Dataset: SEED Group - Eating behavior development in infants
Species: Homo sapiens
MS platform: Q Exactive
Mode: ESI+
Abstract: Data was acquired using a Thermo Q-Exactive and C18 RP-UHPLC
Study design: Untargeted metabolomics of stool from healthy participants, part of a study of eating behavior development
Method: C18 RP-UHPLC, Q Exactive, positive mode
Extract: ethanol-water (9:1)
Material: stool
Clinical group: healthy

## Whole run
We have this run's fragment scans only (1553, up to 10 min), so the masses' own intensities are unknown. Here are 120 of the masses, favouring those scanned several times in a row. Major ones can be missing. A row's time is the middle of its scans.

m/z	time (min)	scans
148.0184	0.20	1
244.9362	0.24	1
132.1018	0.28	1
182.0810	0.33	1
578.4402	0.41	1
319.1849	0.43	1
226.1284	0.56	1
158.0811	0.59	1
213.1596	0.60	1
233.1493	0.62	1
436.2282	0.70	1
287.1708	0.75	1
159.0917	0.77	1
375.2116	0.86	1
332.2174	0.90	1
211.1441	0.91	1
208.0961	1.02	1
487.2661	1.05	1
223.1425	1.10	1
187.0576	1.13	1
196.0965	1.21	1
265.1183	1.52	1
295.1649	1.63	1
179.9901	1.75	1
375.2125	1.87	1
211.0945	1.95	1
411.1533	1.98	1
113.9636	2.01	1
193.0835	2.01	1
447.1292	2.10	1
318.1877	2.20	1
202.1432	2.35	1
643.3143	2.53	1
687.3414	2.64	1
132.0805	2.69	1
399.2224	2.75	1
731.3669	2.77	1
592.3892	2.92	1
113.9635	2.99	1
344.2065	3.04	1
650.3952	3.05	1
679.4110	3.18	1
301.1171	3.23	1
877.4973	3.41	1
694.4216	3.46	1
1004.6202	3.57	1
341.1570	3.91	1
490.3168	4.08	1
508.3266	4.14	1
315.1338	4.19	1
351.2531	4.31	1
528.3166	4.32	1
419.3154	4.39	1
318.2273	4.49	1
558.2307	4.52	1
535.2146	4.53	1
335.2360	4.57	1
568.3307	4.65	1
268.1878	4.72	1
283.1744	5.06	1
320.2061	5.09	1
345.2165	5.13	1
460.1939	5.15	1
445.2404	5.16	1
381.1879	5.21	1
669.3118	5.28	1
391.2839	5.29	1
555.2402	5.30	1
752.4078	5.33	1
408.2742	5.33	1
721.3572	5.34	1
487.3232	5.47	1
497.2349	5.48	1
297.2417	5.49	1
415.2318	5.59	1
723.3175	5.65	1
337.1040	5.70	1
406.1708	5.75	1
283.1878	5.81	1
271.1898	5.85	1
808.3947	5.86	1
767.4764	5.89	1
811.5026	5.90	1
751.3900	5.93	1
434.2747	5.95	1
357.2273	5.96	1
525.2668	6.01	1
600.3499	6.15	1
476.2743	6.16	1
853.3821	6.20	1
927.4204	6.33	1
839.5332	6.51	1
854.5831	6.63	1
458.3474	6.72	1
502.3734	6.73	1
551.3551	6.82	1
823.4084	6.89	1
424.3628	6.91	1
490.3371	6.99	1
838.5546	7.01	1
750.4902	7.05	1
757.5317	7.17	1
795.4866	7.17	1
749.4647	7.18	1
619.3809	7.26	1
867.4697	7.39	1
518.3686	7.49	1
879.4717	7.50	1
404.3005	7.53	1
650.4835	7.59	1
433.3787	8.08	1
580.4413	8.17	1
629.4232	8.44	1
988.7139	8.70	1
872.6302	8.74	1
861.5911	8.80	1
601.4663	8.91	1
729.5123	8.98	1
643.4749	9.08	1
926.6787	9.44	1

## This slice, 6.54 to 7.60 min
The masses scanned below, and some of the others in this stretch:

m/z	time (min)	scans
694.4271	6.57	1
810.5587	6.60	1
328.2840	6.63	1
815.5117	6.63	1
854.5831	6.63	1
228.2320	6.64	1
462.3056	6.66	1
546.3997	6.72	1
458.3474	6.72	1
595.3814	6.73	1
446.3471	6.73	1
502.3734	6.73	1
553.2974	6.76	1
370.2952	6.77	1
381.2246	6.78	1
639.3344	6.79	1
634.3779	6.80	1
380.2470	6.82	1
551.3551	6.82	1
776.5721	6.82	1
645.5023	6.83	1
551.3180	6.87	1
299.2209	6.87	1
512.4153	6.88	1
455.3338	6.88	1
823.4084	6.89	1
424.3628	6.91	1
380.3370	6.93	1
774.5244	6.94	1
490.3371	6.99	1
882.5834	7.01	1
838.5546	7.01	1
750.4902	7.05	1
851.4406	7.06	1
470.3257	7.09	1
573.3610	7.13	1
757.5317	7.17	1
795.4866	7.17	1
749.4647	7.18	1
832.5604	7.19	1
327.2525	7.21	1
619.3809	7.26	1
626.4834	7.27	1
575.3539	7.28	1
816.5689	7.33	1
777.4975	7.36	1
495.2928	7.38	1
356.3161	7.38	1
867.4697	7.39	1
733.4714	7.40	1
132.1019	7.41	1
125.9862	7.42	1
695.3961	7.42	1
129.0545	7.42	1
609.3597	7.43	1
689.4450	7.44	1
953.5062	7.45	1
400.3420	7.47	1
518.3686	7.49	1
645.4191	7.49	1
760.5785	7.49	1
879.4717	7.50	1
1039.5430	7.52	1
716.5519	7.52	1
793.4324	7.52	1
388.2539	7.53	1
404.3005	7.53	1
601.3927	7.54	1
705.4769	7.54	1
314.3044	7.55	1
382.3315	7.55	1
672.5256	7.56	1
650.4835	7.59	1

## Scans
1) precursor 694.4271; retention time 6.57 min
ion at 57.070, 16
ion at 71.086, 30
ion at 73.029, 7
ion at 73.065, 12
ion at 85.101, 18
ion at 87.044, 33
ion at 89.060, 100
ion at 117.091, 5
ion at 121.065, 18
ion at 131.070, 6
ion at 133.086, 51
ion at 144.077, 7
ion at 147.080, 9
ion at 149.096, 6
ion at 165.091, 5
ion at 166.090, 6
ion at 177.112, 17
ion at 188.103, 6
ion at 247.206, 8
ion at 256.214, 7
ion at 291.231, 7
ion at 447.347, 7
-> Tentative formulas, best first: C36H60N3O10+, score 0.09. By mass alone: 149.096 C10H13O+, 131.070 C6H11O3+, 121.065 C8H9O+, 117.091 C6H13O2+, 89.060 C4H9O2+, 87.044 C4H7O2+, 85.101 C6H13+, 73.065 C4H9O+, 73.029 C3H5O2+, 71.086 C5H11+, 57.070 C4H9+.

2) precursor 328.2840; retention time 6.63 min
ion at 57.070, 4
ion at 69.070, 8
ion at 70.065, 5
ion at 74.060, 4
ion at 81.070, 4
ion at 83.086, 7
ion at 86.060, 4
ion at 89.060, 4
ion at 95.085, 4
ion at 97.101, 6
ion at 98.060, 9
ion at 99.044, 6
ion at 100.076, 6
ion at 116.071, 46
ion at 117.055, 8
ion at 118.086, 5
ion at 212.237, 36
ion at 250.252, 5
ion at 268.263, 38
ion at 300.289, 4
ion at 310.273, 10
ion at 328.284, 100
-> The ion is C19H38NO3+.
Peak formulas, by exact mass: 328.284 C19H38NO3+ precursor; 310.273 C19H36NO2+ (H2O lost); 300.289 C18H38NO2+ (CO lost); 268.263 C17H34NO+ (C2H4O2 lost); 250.252 C17H32N+ (C2H6O3 lost); 212.237 C14H30N+ (C5H8O3 lost); 118.086 C5H12NO2+; 117.055 C5H9O3+; 116.071 C5H10NO2+; 100.076 C5H10NO+; 99.044 C5H7O2+; 98.060 C5H8NO+; 97.101 C7H13+; 95.085 C7H11+; 86.060 C4H8NO+; 83.086 C6H11+; 81.070 C6H9+; 74.060 C3H8NO+; 70.065 C4H8N+; 69.070 C5H9+; 57.070 C4H9+

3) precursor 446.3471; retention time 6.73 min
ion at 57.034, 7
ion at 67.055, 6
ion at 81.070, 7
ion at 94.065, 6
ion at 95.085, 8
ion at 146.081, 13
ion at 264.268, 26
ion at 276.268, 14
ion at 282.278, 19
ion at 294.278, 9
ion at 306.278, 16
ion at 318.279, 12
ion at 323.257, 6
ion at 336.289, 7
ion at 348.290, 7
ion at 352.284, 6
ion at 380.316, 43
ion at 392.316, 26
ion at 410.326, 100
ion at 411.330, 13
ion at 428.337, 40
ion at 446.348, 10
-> C24H48NO6+; most likely C24H47NO6 as [M+H]+. No structure assigned.
Peak formulas, by exact mass: 446.348 C24H48NO6+ precursor; 428.337 C24H46NO5+ (H2O lost); 410.326 C24H44NO4+ (2 H2O lost); 392.316 C24H42NO3+ (3 H2O lost); 380.316 C23H42NO3+; 352.284 C21H38NO3+; 348.290 C22H38NO2+; 336.289 C21H38NO2+; 318.279 C21H36NO+; 294.278 C19H36NO+ (C5H12O5 lost); 282.278 C18H36NO+ (C6H12O5 lost); 264.268 C18H34N+ (C6H14O6 lost); 146.081 C6H12NO3+; 95.085 C7H11+; 94.065 C6H8N+; 81.070 C6H9+; 67.055 C5H7+; 57.034 C3H5O+

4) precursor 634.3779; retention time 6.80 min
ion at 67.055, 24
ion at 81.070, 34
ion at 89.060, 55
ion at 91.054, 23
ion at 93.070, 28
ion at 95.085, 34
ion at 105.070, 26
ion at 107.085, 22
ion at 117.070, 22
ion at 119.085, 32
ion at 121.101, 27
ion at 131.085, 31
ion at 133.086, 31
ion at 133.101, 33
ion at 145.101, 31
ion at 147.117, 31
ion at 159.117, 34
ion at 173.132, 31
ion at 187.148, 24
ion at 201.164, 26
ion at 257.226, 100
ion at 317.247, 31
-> Tentative formulas, best first: C31H56NO12+, score 0.26. By mass alone: 173.132 C13H17+, 159.117 C12H15+, 147.117 C11H15+, 145.101 C11H13+, 131.085 C10H11+, 121.101 C9H13+, 119.085 C9H11+, 117.070 C9H9+, 107.085 C8H11+, 105.070 C8H9+, 95.085 C7H11+, 93.070 C7H9+, 91.054 C7H7+, 89.060 C4H9O2+, 81.070 C6H9+, 67.055 C5H7+.

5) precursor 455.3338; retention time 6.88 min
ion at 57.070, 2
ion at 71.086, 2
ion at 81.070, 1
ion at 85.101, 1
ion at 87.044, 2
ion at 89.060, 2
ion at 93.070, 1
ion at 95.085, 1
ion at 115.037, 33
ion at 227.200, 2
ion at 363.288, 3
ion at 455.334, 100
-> C24H48NaO6+; most likely C24H48O6 as [M+Na]+. No structure assigned.
Peak formulas, by exact mass: 455.334 C24H48NaO6+ precursor; 363.288 C21H40NaO3+ (C3H8O3 lost); 227.200 C14H27O2+; 115.037 C3H8NaO3+; 95.085 C7H11+; 87.044 C4H7O2+; 71.086 C5H11+; 57.070 C4H9+

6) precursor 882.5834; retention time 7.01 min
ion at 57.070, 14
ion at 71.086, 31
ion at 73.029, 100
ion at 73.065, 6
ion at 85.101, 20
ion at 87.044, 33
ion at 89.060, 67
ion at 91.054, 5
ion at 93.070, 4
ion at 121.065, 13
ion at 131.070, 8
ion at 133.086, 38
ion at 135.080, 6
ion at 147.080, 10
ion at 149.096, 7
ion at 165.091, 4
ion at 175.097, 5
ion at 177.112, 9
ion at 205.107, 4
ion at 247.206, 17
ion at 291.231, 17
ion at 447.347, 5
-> By mass alone: 149.096 C10H13O+, 135.080 C9H11O+, 131.070 C6H11O3+, 121.065 C8H9O+, 89.060 C4H9O2+, 87.044 C4H7O2+, 85.101 C6H13+, 73.065 C4H9O+, 73.029 C3H5O2+, 71.086 C5H11+, 57.070 C4H9+.

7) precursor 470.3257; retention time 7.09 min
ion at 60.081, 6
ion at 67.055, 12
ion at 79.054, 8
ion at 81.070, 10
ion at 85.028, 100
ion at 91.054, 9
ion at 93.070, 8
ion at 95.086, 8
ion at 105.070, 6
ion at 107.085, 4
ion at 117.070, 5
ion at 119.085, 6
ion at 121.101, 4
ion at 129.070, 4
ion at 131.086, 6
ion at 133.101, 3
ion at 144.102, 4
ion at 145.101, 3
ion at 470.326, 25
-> The ion is C29H44NO4+.
Peak formulas, by exact mass: 470.326 C29H44NO4+ precursor; 131.086 C10H11+; 119.085 C9H11+; 117.070 C9H9+; 105.070 C8H9+; 95.086 C7H11+; 93.070 C7H9+; 91.054 C7H7+; 85.028 C4H5O2+; 81.070 C6H9+; 79.054 C6H7+; 67.055 C5H7+; 60.081 C3H10N+

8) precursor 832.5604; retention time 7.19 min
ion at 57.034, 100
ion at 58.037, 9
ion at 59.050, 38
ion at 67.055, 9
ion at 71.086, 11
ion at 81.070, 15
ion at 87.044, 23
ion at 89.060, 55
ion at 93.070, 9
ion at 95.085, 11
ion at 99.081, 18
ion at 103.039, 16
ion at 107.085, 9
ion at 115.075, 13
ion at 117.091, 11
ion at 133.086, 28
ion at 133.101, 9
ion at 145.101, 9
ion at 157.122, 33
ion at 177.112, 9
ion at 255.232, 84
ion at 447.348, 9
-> C40H82NO16+; most likely C40H78O16 as [M+NH4]+. No structure assigned. A better scan would help confirm this.
Peak formulas, by exact mass: 447.348 C28H47O4+; 255.232 C16H31O2+; 177.112 C8H17O4+; 157.122 C9H17O2+; 145.101 C11H13+; 117.091 C6H13O2+; 115.075 C6H11O2+; 107.085 C8H11+; 103.039 C4H7O3+; 99.081 C6H11O+; 95.085 C7H11+; 93.070 C7H9+; 89.060 C4H9O2+; 87.044 C4H7O2+; 81.070 C6H9+; 71.086 C5H11+; 67.055 C5H7+; 59.050 C3H7O+; 57.034 C3H5O+
Possible structures for C40H78O16 [M+NH4]+ (probability): CCCCCCCCCCCC(=O)OCCOCCOCCOCCOCCOCCOCCOCCOCCOCCOCCOCCOCCOC(C)=O (in silico) (0.10); none of these (0.90)

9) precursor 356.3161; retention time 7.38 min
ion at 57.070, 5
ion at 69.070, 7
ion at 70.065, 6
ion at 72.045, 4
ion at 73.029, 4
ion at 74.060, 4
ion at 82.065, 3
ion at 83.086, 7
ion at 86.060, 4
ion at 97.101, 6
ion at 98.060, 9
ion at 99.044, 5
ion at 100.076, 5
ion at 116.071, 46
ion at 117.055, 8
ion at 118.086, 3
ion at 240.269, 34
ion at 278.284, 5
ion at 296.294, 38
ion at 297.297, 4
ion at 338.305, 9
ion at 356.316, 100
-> Ion formula probably C21H42NO3+.
Peak formulas, by exact mass: 356.316 C21H42NO3+ precursor; 338.305 C21H40NO2+ (H2O lost); 296.294 C19H38NO+ (C2H4O2 lost); 278.284 C19H36N+ (C2H6O3 lost); 240.269 C16H34N+ (C5H8O3 lost); 118.086 C5H12NO2+; 117.055 C5H9O3+; 116.071 C5H10NO2+; 100.076 C5H10NO+; 99.044 C5H7O2+; 98.060 C5H8NO+; 97.101 C7H13+; 86.060 C4H8NO+; 83.086 C6H11+; 82.065 C5H8N+; 74.060 C3H8NO+; 73.029 C3H5O2+; 72.045 C3H6NO+; 70.065 C4H8N+; 69.070 C5H9+; 57.070 C4H9+

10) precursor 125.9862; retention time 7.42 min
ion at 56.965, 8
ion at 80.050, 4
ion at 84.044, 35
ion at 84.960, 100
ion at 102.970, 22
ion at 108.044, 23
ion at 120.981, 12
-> Reads as calcium adduct ion (CaC3H4NO2+).

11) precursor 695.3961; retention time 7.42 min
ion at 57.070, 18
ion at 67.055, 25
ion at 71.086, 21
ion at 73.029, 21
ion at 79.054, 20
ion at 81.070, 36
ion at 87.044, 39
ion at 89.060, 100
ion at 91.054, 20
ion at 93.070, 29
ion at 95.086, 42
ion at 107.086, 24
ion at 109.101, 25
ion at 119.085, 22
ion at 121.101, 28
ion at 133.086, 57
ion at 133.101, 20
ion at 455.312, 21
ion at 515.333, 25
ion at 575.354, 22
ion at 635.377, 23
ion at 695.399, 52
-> Tentative formulas, best first: C32H59N2O14+, score 0.46. Mass differences fit C2H4O2 to 635.377, C6H12O6 to 515.333. By mass alone: 121.101 C9H13+, 119.085 C9H11+, 109.101 C8H13+, 107.086 C8H11+, 95.086 C7H11+, 93.070 C7H9+, 91.054 C7H7+, 89.060 C4H9O2+, 87.044 C4H7O2+, 81.070 C6H9+, 79.054 C6H7+, 73.029 C3H5O2+, 71.086 C5H11+, 67.055 C5H7+, 57.070 C4H9+.

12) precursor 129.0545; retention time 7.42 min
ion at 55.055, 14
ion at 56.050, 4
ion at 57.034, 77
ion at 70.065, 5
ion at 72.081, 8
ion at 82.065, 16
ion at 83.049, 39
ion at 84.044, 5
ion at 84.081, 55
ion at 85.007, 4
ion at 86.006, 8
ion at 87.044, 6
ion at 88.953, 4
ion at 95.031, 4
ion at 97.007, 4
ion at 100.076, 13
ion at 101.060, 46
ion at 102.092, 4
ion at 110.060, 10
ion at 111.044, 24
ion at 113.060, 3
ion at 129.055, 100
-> Mass differences fit H2O to 111.044, CO to 101.060, CH2O2 to 83.049, C2H2O3 to 55.055. By mass alone: 111.044 C6H7O2+, 101.060 C5H9O2+, 87.044 C4H7O2+, 84.044 C4H6NO+, 83.049 C5H7O+, 57.034 C3H5O+, 55.055 C4H7+.

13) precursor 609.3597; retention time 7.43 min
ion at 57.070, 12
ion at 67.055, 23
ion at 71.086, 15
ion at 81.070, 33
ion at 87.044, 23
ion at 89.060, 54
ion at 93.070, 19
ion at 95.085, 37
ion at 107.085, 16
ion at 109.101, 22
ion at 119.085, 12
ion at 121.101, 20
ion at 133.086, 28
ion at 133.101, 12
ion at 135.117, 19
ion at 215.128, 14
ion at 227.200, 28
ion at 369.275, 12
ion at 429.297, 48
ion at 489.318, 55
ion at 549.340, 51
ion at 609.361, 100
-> Tentative formulas, best first: C31H54NaO10+, score 0.25. Mass differences fit C2H4O2 to 549.340, C6H12O6 to 429.297. By mass alone: 135.117 C10H15+, 121.101 C9H13+, 119.085 C9H11+, 109.101 C8H13+, 107.085 C8H11+, 95.085 C7H11+, 93.070 C7H9+, 89.060 C4H9O2+, 87.044 C4H7O2+, 81.070 C6H9+, 71.086 C5H11+, 67.055 C5H7+, 57.070 C4H9+.

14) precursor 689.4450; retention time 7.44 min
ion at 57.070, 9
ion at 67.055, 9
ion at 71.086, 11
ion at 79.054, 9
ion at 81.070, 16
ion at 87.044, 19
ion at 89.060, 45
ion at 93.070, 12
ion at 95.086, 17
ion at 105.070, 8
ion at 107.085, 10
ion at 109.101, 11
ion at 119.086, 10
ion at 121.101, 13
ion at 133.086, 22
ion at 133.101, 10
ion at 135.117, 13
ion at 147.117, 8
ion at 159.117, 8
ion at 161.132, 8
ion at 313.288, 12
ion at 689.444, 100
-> Ion formula probably C34H66NaO12+. A better scan would help confirm this.
Peak formulas, by exact mass: 689.444 C34H66NaO12+ precursor; 313.288 C23H37+; 161.132 C12H17+; 159.117 C12H15+; 147.117 C11H15+; 135.117 C10H15+; 121.101 C9H13+; 119.086 C9H11+; 109.101 C8H13+; 107.085 C8H11+; 105.070 C8H9+; 95.086 C7H11+; 93.070 C7H9+; 89.060 C4H9O2+; 87.044 C4H7O2+; 81.070 C6H9+; 79.054 C6H7+; 71.086 C5H11+; 67.055 C5H7+; 57.070 C4H9+

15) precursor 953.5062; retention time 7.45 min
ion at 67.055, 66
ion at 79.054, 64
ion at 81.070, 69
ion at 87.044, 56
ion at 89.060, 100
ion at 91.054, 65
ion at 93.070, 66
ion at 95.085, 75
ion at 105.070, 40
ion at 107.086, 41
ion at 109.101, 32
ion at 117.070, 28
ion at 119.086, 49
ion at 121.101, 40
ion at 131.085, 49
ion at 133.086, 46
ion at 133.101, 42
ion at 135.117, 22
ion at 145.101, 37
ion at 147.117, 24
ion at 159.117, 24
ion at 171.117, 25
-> By mass alone: 171.117 C13H15+, 159.117 C12H15+, 147.117 C11H15+, 145.101 C11H13+, 135.117 C10H15+, 131.085 C10H11+, 121.101 C9H13+, 119.086 C9H11+, 117.070 C9H9+, 109.101 C8H13+, 107.086 C8H11+, 105.070 C8H9+, 95.085 C7H11+, 93.070 C7H9+, 91.054 C7H7+, 89.060 C4H9O2+, 87.044 C4H7O2+, 81.070 C6H9+, 79.054 C6H7+, 67.055 C5H7+.

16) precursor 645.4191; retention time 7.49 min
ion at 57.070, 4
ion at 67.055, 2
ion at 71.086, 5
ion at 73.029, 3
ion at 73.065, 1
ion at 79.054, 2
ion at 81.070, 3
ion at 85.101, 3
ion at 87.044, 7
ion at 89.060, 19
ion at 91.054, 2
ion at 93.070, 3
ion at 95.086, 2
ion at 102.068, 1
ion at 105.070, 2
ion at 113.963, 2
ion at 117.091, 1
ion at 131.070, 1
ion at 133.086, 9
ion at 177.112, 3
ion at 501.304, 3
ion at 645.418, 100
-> C32H62NaO11+; most likely C32H62O11 as [M+Na]+. No structure assigned. This ion alone may not settle the call.
Peak formulas, by exact mass: 645.418 C32H62NaO11+ precursor; 501.304 C24H46NaO9+ (C8H16O2 lost); 177.112 C8H17O4+; 131.070 C6H11O3+; 117.091 C6H13O2+; 105.070 C8H9+; 95.086 C7H11+; 93.070 C7H9+; 91.054 C7H7+; 89.060 C4H9O2+; 87.044 C4H7O2+; 85.101 C6H13+; 81.070 C6H9+; 79.054 C6H7+; 73.065 C4H9O+; 73.029 C3H5O2+; 71.086 C5H11+; 67.055 C5H7+; 57.070 C4H9+

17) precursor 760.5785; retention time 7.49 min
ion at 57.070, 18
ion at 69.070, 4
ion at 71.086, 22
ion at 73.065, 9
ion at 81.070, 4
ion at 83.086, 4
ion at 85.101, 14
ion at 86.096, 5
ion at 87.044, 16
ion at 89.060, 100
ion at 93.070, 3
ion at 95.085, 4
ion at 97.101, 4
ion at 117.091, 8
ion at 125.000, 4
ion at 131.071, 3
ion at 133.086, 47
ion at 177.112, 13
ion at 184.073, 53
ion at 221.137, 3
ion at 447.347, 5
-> By mass alone: 117.091 C6H13O2+, 89.060 C4H9O2+, 87.044 C4H7O2+, 86.096 C5H12N+, 85.101 C6H13+, 73.065 C4H9O+, 71.086 C5H11+, 57.070 C4H9+.

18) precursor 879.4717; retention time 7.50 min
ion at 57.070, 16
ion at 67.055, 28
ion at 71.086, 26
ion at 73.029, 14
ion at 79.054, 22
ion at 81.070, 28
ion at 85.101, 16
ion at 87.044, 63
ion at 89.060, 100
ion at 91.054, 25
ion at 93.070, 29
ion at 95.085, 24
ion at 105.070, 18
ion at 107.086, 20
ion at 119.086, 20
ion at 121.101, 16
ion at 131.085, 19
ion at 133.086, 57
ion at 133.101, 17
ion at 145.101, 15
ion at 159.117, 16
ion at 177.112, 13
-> Ion formula probably C44H72NaO16+. This ion alone may not settle the call.
Peak formulas, by exact mass: 177.112 C8H17O4+; 159.117 C12H15+; 145.101 C11H13+; 131.085 C10H11+; 121.101 C9H13+; 119.086 C9H11+; 107.086 C8H11+; 105.070 C8H9+; 95.085 C7H11+; 93.070 C7H9+; 91.054 C7H7+; 89.060 C4H9O2+; 87.044 C4H7O2+; 85.101 C6H13+; 81.070 C6H9+; 79.054 C6H7+; 73.029 C3H5O2+; 71.086 C5H11+; 67.055 C5H7+; 57.070 C4H9+

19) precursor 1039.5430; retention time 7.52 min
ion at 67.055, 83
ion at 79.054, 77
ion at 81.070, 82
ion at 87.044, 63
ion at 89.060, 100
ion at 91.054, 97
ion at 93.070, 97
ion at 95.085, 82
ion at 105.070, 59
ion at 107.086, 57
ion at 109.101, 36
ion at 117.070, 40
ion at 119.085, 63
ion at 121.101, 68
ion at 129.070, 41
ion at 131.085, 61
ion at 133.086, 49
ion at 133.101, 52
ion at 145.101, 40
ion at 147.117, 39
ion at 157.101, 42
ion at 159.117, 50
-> By mass alone: 159.117 C12H15+, 157.101 C12H13+, 147.117 C11H15+, 145.101 C11H13+, 131.085 C10H11+, 129.070 C10H9+, 121.101 C9H13+, 119.085 C9H11+, 117.070 C9H9+, 109.101 C8H13+, 107.086 C8H11+, 105.070 C8H9+, 95.085 C7H11+, 93.070 C7H9+, 91.054 C7H7+, 89.060 C4H9O2+, 87.044 C4H7O2+, 81.070 C6H9+, 79.054 C6H7+, 67.055 C5H7+.

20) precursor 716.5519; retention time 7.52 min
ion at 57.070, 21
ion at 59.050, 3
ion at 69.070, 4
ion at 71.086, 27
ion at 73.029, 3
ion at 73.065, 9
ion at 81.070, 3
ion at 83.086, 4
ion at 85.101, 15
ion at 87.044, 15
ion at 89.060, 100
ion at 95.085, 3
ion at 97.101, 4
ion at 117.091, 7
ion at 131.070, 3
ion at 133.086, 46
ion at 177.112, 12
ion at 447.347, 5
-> [M+NH4]+ of C36H74O12; a weak lead is CCCCCCCCCCCCCCOCCOCCOCCOCCOCCOCCOCCOCCOCCOCCOCCO or something close to it. Class: Organooxygen compounds.
Peak formulas, by exact mass: 177.112 C8H17O4+; 117.091 C6H13O2+; 89.060 C4H9O2+; 87.044 C4H7O2+; 85.101 C6H13+; 83.086 C6H11+; 73.065 C4H9O+; 71.086 C5H11+; 57.070 C4H9+

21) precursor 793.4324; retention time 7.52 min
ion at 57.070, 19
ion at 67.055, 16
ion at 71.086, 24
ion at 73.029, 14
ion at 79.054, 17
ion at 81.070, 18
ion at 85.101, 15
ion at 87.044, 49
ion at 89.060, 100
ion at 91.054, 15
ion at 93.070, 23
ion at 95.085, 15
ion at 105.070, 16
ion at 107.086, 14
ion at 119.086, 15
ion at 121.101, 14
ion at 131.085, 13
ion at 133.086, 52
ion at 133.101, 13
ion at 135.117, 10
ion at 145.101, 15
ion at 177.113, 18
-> By mass alone: 145.101 C11H13+, 135.117 C10H15+, 131.085 C10H11+, 121.101 C9H13+, 119.086 C9H11+, 107.086 C8H11+, 105.070 C8H9+, 95.085 C7H11+, 93.070 C7H9+, 91.054 C7H7+, 89.060 C4H9O2+, 87.044 C4H7O2+, 85.101 C6H13+, 81.070 C6H9+, 79.054 C6H7+, 73.029 C3H5O2+, 71.086 C5H11+, 67.055 C5H7+, 57.070 C4H9+.

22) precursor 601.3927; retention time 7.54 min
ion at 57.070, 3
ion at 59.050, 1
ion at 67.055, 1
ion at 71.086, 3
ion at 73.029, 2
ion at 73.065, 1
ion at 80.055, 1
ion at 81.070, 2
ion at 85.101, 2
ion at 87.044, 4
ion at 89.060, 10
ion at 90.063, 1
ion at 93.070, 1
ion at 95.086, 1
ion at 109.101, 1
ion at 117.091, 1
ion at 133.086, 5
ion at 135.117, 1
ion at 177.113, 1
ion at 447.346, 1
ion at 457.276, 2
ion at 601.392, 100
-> C30H58NaO10+; most likely C30H58O10 as [M+Na]+. No structure assigned. This ion alone may not settle the call.
Peak formulas, by exact mass: 601.392 C30H58NaO10+ precursor; 457.276 C22H42NaO8+ (C8H16O2 lost); 177.113 C8H17O4+; 135.117 C10H15+; 117.091 C6H13O2+; 109.101 C8H13+; 95.086 C7H11+; 93.070 C7H9+; 89.060 C4H9O2+; 87.044 C4H7O2+; 85.101 C6H13+; 81.070 C6H9+; 73.065 C4H9O+; 73.029 C3H5O2+; 71.086 C5H11+; 67.055 C5H7+; 59.050 C3H7O+; 57.070 C4H9+

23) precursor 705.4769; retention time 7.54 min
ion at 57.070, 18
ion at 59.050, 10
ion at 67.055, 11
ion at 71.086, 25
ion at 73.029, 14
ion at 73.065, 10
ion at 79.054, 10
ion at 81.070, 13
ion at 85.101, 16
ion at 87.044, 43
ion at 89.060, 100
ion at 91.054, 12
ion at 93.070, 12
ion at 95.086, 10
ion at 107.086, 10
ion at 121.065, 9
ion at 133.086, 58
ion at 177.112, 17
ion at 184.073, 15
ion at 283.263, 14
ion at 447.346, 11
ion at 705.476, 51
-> Ion formula probably C35H70NaO12+. This ion alone may not settle the call.
Peak formulas, by exact mass: 705.476 C35H70NaO12+ precursor; 283.263 C18H35O2+; 177.112 C8H17O4+; 121.065 C8H9O+; 107.086 C8H11+; 95.086 C7H11+; 93.070 C7H9+; 91.054 C7H7+; 89.060 C4H9O2+; 87.044 C4H7O2+; 85.101 C6H13+; 81.070 C6H9+; 79.054 C6H7+; 73.065 C4H9O+; 73.029 C3H5O2+; 71.086 C5H11+; 67.055 C5H7+; 59.050 C3H7O+; 57.070 C4H9+

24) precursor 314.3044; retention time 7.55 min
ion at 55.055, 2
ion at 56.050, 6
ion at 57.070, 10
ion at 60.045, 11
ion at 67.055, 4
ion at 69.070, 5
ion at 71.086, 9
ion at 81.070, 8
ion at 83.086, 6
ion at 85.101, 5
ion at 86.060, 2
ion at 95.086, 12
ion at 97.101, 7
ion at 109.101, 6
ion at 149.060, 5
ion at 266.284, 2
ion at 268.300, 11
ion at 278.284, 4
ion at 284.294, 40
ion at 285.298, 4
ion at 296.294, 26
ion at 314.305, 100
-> The ion is C19H40NO2+.
Peak formulas, by exact mass: 314.305 C19H40NO2+ precursor; 296.294 C19H38NO+ (H2O lost); 284.294 C18H38NO+ (CH2O lost); 278.284 C19H36N+ (2 H2O lost); 268.300 C18H38N+ (CH2O2 lost); 266.284 C18H36N+ (CH4O2 lost); 109.101 C8H13+; 97.101 C7H13+; 95.086 C7H11+; 86.060 C4H8NO+; 85.101 C6H13+; 83.086 C6H11+; 81.070 C6H9+; 71.086 C5H11+; 69.070 C5H9+; 67.055 C5H7+; 60.045 C2H6NO+; 57.070 C4H9+; 56.050 C3H6N+
Possible structures for C19H39NO2 [M+H]+ (probability): 2-amino-1-hydroxynonadecan-3-one, CCCCCCCCCCCCCCCCC(=O)C(N)CO (0.10); none of these (0.90)

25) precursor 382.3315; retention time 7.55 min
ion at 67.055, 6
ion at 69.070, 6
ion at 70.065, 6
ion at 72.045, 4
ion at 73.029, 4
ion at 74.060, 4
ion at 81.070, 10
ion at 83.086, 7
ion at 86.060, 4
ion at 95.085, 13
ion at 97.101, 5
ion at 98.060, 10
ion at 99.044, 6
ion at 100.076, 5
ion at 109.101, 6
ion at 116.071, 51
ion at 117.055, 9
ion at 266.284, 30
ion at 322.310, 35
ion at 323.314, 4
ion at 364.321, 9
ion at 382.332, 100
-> The ion is C23H44NO3+.
Peak formulas, by exact mass: 382.332 C23H44NO3+ precursor; 364.321 C23H42NO2+ (H2O lost); 322.310 C21H40NO+ (C2H4O2 lost); 266.284 C18H36N+ (C5H8O3 lost); 117.055 C5H9O3+; 116.071 C5H10NO2+; 109.101 C8H13+; 100.076 C5H10NO+; 99.044 C5H7O2+; 98.060 C5H8NO+; 97.101 C7H13+; 95.085 C7H11+; 86.060 C4H8NO+; 83.086 C6H11+; 81.070 C6H9+; 74.060 C3H8NO+; 73.029 C3H5O2+; 72.045 C3H6NO+; 70.065 C4H8N+; 69.070 C5H9+; 67.055 C5H7+

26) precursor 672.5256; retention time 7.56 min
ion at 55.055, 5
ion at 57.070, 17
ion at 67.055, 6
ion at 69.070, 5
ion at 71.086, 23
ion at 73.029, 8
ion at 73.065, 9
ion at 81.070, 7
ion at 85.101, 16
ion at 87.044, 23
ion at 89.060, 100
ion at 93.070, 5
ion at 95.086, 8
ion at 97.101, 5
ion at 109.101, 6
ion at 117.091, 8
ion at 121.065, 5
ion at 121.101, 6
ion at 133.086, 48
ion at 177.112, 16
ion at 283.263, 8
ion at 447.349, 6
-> [M+NH4]+ of C34H70O11; a weak lead is CCCCCCCCCCCCCCOCCOCCOCCOCCOCCOCCOCCOCCOCCOCCO or something close to it.
Peak formulas, by exact mass: 283.263 C18H35O2+; 177.112 C8H17O4+; 121.101 C9H13+; 121.065 C8H9O+; 117.091 C6H13O2+; 109.101 C8H13+; 97.101 C7H13+; 95.086 C7H11+; 93.070 C7H9+; 89.060 C4H9O2+; 87.044 C4H7O2+; 85.101 C6H13+; 81.070 C6H9+; 73.065 C4H9O+; 73.029 C3H5O2+; 71.086 C5H11+; 69.070 C5H9+; 67.055 C5H7+; 57.070 C4H9+; 55.055 C4H7+

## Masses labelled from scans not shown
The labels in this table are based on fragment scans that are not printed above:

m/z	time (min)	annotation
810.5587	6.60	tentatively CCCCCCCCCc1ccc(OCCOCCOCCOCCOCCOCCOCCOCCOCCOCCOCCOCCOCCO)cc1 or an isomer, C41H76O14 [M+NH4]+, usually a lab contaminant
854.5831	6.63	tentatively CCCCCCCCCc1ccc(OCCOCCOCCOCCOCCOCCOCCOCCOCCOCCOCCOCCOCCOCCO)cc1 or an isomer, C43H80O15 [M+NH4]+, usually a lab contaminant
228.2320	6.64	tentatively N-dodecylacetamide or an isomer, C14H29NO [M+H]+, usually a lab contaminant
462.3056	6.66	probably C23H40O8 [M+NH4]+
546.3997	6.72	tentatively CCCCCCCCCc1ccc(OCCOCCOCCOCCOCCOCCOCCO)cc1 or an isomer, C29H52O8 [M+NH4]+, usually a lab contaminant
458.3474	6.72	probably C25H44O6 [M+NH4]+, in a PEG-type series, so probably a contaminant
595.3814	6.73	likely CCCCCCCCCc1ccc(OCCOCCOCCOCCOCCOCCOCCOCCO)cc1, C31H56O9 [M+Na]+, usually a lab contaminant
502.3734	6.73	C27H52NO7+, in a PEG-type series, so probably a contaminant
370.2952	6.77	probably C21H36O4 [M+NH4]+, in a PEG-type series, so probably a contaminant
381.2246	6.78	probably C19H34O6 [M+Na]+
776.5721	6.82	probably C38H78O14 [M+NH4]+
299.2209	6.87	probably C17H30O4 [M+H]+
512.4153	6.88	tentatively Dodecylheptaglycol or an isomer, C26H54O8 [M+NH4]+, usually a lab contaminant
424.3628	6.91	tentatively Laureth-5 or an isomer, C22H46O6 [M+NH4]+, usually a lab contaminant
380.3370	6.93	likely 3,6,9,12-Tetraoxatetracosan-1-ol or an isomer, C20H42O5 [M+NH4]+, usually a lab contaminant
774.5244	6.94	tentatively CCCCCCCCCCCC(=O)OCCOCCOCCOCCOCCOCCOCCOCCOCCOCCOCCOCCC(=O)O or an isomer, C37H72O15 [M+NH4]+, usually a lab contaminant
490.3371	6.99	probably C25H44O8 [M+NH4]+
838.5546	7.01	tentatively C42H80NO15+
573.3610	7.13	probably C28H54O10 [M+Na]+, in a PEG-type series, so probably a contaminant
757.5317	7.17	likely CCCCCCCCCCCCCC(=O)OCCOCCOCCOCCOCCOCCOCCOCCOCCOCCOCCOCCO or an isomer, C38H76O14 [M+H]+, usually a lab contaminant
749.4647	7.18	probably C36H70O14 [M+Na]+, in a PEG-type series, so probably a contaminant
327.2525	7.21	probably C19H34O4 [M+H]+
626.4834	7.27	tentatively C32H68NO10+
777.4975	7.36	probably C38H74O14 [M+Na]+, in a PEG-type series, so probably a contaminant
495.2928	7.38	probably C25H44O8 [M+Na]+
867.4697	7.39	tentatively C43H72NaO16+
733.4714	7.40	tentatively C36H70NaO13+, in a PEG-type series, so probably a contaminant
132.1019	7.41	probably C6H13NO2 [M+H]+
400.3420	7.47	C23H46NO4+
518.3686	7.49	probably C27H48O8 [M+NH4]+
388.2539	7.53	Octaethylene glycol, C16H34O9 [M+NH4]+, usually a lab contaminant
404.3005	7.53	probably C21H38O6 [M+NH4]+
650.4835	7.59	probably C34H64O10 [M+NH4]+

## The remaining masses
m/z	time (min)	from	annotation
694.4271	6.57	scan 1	unlabelled
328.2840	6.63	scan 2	C19H38NO3+
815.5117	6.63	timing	probably [M+Na]+ of the molecule that gives 810.5587 (C41H76O14), usually a lab contaminant
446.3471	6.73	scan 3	probably C24H47NO6 [M+H]+
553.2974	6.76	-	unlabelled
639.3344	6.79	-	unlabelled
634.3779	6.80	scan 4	unlabelled
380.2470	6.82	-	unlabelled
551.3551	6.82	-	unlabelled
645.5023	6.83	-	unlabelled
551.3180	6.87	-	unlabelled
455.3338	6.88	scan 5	probably C24H48O6 [M+Na]+
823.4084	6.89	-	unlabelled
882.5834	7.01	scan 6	unlabelled
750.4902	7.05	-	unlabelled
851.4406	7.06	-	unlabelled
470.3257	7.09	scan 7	C29H44NO4+
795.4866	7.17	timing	probably [M+K]+ of the molecule that gives 757.5317 (C38H76O14), usually a lab contaminant
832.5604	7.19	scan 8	probably C40H78O16 [M+NH4]+
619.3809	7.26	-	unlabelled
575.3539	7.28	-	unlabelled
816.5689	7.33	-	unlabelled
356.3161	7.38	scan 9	tentatively C21H42NO3+
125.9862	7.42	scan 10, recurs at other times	probably a calcium adduct ion (perhaps background, or a peak's tail)
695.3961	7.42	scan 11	unlabelled
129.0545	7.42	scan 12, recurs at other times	unlabelled (perhaps background, or a peak's tail)
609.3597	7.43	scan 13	unlabelled
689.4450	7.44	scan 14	tentatively C34H66NaO12+, in a PEG-type series, so probably a contaminant
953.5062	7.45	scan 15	unlabelled
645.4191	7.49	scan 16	probably C32H62O11 [M+Na]+, in a PEG-type series, so probably a contaminant
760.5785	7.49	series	probably a PEG-type polymer or detergent, one of a series 44.026 Da apart in neutral mass
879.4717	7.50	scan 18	tentatively C44H72NaO16+
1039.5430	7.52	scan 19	unlabelled
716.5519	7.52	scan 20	tentatively CCCCCCCCCCCCCCOCCOCCOCCOCCOCCOCCOCCOCCOCCOCCOCCO or an isomer, C36H74O12 [M+NH4]+, usually a lab contaminant
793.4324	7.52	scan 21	unlabelled
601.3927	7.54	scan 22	probably C30H58O10 [M+Na]+, in a PEG-type series, so probably a contaminant
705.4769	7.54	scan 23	tentatively C35H70NaO12+
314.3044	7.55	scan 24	C19H40NO2+
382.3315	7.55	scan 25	C23H44NO3+
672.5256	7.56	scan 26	tentatively CCCCCCCCCCCCCCOCCOCCOCCOCCOCCOCCOCCOCCOCCOCCO or an isomer, C34H70O11 [M+NH4]+, usually a lab contaminant

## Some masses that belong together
- At 6.60 min, 2 masses probably come from one molecule, tentatively CCCCCCCCCc1ccc(OCCOCCOCCOCCOCCOCCOCCOCCOCCOCCOCCOCCOCCO)cc1 or an isomer (C41H76O14), usually a lab contaminant: 810.5587 [M+NH4]+ and 815.5117 [M+Na]+.
- At 7.17 min, 2 masses probably come from one molecule, likely CCCCCCCCCCCCCC(=O)OCCOCCOCCOCCOCCOCCOCCOCCOCCOCCOCCOCCO or an isomer (C38H76O14), usually a lab contaminant: 757.5317 [M+H]+ and 795.4866 [M+K]+.